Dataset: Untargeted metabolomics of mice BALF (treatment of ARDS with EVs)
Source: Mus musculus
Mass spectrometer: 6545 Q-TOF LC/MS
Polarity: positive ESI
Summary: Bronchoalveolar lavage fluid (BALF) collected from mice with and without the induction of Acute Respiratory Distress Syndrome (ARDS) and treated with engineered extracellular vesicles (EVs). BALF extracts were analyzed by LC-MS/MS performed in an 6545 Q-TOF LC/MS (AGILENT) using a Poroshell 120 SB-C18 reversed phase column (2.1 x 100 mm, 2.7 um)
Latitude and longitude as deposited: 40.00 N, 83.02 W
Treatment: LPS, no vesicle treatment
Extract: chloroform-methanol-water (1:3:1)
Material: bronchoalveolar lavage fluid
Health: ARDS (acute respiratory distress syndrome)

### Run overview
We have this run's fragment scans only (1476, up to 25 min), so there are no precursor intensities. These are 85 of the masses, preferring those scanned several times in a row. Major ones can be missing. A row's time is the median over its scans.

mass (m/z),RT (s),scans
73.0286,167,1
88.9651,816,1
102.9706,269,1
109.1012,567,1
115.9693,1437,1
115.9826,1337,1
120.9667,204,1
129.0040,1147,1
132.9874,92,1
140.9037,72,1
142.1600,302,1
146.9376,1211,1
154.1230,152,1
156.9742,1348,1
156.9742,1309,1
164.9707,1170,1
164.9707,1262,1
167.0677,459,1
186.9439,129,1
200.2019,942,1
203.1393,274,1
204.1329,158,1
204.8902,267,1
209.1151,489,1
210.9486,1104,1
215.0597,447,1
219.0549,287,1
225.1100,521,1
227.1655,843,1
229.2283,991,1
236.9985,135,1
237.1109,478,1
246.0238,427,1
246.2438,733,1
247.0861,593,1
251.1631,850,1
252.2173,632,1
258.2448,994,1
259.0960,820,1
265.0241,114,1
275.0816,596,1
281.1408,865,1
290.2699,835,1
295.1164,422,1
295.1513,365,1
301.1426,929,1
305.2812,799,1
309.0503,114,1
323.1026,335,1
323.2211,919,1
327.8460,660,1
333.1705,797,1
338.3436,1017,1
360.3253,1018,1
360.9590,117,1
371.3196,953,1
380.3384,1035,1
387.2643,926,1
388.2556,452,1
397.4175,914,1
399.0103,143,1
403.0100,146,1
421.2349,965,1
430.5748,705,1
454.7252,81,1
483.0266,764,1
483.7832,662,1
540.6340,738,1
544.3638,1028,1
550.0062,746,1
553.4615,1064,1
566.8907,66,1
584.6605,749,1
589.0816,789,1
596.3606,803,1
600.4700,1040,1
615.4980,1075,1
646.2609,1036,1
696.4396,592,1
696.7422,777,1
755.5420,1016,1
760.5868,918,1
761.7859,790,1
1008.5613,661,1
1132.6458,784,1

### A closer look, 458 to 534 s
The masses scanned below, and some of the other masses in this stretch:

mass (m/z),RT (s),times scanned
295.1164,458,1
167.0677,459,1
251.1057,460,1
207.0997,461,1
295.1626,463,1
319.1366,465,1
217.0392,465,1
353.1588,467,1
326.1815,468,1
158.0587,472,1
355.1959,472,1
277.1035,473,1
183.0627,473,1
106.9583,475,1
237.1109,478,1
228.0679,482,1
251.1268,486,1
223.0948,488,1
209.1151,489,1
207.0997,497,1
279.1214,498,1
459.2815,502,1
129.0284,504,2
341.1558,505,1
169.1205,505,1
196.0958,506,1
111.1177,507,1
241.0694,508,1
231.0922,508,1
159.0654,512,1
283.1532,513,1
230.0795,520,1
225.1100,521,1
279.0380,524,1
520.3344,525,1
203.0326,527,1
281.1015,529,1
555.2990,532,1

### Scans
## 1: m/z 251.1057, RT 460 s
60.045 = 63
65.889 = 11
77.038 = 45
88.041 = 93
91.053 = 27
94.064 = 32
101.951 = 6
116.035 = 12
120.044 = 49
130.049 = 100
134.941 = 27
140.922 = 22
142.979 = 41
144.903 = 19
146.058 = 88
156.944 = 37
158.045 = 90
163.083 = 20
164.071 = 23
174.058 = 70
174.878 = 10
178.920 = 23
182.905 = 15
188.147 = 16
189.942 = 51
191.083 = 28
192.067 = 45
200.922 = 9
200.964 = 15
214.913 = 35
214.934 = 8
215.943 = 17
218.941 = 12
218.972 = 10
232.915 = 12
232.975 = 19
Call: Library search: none. No formula scored well. Neutral losses: C2H4O2 to 191.083.

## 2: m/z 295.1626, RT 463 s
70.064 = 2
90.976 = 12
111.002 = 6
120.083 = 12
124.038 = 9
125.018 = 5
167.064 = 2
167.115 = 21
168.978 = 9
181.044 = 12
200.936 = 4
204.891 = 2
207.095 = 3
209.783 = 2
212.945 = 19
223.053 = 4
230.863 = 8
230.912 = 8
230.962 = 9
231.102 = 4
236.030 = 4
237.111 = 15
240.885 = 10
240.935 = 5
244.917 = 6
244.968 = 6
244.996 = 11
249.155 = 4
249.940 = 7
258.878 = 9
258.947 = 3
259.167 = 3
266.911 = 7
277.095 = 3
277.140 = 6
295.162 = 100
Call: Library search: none. No formula scored well. Neutral losses: CH2O2 to 249.155.

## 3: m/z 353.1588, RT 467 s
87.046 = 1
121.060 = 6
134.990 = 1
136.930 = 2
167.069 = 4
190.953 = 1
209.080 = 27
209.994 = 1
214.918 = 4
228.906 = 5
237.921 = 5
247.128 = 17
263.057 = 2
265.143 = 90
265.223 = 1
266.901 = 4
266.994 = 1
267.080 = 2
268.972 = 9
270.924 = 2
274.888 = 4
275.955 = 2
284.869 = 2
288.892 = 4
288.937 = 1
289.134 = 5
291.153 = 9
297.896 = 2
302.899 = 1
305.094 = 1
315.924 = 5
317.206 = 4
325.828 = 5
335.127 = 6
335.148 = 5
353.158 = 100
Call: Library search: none. No formula scored well.

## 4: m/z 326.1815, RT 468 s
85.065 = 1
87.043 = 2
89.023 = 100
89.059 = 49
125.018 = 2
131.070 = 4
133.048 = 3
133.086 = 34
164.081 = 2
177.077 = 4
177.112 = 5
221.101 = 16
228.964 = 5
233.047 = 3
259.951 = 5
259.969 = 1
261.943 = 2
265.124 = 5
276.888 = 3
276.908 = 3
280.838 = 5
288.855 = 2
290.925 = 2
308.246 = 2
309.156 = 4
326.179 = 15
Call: [M+NH4]+ of C13H24O8, probably 1,3,6,9,12,15,18-heptaoxacycloicosan-2-one, O=C1OCCOCCOCCOCCOCCOCCO1.
Peak assignments: 89.023 C3H5O3+; 89.059 C4H9O2+; 133.086 C6H13O3+; 177.112 C8H17O4+; 221.101 C9H17O6+; 326.179 C13H28NO8+ precursor
Candidates for C13H24O8 [M+NH4]+, with the chance of each: 1,3,6,9,12,15,18-heptaoxacycloicosan-2-one, O=C1OCCOCCOCCOCCOCCOCCO1 0.71; something else 0.29

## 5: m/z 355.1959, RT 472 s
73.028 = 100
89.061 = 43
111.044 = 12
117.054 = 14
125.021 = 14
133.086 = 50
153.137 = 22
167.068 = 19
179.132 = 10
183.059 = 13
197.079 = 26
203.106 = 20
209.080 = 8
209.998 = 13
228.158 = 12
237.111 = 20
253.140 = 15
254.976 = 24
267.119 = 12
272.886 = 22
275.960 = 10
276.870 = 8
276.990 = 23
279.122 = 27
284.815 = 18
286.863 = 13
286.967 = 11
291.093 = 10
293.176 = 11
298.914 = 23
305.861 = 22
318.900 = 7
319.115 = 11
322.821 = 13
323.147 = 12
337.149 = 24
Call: Ion formula probably C15H31O9+. A better scan would help confirm this. Some main peaks are unassigned, so the spectrum may be mixed.

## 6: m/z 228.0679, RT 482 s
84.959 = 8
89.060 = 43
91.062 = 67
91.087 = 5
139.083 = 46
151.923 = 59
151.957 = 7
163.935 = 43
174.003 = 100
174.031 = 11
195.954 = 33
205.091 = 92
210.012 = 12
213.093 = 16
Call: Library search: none. No formula scored well.

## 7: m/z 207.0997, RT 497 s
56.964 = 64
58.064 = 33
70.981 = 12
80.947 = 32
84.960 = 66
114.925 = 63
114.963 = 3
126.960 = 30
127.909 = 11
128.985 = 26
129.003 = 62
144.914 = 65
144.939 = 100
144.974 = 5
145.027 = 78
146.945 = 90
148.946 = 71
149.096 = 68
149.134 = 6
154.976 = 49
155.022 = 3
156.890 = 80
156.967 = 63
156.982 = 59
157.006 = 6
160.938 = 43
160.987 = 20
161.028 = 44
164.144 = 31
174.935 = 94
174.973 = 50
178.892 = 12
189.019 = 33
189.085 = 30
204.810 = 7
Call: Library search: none. No formula scored well.

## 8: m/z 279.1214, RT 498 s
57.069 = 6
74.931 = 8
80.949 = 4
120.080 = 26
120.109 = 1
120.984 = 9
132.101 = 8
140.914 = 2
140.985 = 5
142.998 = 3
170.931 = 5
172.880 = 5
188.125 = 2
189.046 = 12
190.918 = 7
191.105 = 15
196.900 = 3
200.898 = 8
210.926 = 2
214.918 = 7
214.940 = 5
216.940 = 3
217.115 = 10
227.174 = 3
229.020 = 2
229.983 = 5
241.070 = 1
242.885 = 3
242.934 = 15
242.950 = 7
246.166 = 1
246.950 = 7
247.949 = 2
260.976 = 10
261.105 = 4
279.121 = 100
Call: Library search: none. No formula scored well.

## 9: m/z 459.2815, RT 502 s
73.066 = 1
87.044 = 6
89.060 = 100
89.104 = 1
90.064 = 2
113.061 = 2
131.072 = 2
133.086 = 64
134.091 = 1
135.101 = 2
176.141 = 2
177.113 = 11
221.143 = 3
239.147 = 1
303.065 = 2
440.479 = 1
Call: [M+H]+ of C20H42O11, probably decaethylene glycol, OCCOCCOCCOCCOCCOCCOCCOCCOCCOCCO. Likely class: Organooxygen compounds.
Peak assignments: 87.044 C4H7O2+; 89.060 C4H9O2+ (*CCOCCO); 133.086 C6H13O3+ (*CCOCCOCCO); 177.113 C8H17O4+ (*CCOCCOCCOCCO)
Candidates for C20H42O11 [M+H]+, with the chance of each: decaethylene glycol, OCCOCCOCCOCCOCCOCCOCCOCCOCCOCCO 0.81; something else 0.19

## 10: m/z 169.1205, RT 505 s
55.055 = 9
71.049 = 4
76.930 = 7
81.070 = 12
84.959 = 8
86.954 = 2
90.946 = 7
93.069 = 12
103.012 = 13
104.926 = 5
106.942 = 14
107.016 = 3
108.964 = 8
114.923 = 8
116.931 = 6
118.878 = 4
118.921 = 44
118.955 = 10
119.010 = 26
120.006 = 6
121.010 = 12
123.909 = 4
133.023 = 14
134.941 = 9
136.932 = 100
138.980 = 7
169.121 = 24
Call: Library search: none. No formula scored well.

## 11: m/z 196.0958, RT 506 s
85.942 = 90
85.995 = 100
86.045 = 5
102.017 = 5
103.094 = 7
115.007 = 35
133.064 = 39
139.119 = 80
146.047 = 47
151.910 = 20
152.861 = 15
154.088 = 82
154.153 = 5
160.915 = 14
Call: Ion formula probably C8H15NNaO3+. Another ion of the same compound would help confirm this. Some main peaks are unassigned, so the spectrum may be mixed.

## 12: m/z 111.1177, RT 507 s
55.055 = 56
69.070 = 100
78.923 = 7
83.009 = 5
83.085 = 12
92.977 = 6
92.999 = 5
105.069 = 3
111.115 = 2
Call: The ion is C8H15+.
Peak assignments: 55.055 C4H7+; 69.070 C5H9+; 83.085 C6H11+

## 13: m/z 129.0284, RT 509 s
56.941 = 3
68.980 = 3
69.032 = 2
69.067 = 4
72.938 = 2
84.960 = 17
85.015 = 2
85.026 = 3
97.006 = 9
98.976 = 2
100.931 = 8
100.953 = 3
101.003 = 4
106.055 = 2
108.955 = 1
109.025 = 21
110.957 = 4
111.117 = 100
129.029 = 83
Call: Reads as inorganic or metal-containing ion. A better scan would help confirm this.

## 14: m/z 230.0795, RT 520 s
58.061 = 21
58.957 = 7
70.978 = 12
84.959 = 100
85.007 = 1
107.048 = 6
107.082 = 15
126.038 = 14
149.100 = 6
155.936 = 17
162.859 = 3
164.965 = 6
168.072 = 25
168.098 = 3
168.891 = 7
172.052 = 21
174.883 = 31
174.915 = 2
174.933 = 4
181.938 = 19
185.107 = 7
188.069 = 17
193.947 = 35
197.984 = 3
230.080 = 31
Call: Ion formula probably C11H13NNaO3+. Another ion of the same compound would help confirm this. Some main peaks are unassigned, so the spectrum may be mixed.

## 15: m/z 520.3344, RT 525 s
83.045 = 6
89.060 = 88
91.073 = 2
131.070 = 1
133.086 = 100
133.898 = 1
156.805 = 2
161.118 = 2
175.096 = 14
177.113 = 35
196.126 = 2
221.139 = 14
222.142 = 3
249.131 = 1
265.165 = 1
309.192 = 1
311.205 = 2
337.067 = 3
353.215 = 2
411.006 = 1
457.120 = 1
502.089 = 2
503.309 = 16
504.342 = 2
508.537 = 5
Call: Tentative: undecaethylene glycol (C22H46O12, [M+NH4]+), OCCOCCOCCOCCOCCOCCOCCOCCOCCOCCOCCO, or a close isomer.
Peak assignments: 89.060 C4H9O2+; 131.070 C6H11O3+; 133.086 C6H13O3+; 175.096 C8H15O4+; 177.113 C8H17O4+; 221.139 C10H21O5+; 503.309 C22H47O12+

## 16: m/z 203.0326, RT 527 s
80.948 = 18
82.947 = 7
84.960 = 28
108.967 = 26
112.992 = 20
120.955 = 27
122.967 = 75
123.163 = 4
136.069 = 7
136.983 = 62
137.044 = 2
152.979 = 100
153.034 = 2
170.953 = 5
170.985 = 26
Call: Reads as inorganic or metal-containing ion. A better scan would help confirm this.

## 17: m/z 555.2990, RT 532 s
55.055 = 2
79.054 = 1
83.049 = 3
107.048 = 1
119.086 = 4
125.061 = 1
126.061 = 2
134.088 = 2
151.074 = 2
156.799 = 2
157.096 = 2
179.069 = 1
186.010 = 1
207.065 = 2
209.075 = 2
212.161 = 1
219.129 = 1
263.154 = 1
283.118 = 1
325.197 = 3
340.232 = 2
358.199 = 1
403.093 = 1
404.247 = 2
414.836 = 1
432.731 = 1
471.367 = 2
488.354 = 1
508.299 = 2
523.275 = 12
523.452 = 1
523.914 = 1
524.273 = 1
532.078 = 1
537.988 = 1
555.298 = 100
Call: Ion formula probably C32H43O8+.

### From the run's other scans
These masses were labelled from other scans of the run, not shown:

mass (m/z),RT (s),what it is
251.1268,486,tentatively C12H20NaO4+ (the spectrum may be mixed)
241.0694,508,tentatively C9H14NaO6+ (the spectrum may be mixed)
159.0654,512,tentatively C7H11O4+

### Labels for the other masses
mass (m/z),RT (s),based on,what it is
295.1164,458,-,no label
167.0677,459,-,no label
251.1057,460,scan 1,no label
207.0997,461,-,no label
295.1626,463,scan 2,no label
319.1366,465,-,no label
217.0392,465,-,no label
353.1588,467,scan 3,no label
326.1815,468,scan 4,"likely 1,3,6,9,12,15,18-heptaoxacycloicosan-2-one, C13H24O8 [M+NH4]+, usually a lab contaminant"
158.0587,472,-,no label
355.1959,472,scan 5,tentatively C15H31O9+ (the spectrum may be mixed)
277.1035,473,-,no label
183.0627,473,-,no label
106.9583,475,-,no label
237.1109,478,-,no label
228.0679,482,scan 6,no label
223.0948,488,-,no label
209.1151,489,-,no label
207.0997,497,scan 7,no label
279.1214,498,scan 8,no label
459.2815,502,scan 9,"likely decaethylene glycol, C20H42O11 [M+H]+, usually a lab contaminant"
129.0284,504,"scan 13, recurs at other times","probably an inorganic or metal-containing ion (perhaps background, or a peak's tail)"
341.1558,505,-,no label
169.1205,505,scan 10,no label
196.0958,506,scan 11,tentatively C8H15NNaO3+ (the spectrum may be mixed)
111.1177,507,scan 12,C8H15+
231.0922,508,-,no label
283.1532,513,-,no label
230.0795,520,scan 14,tentatively C11H13NNaO3+ (the spectrum may be mixed)
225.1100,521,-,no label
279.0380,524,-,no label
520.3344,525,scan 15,"tentatively undecaethylene glycol or an isomer, C22H46O12 [M+NH4]+, usually a lab contaminant"
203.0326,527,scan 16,probably an inorganic or metal-containing ion
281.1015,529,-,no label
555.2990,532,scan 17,tentatively C32H43O8+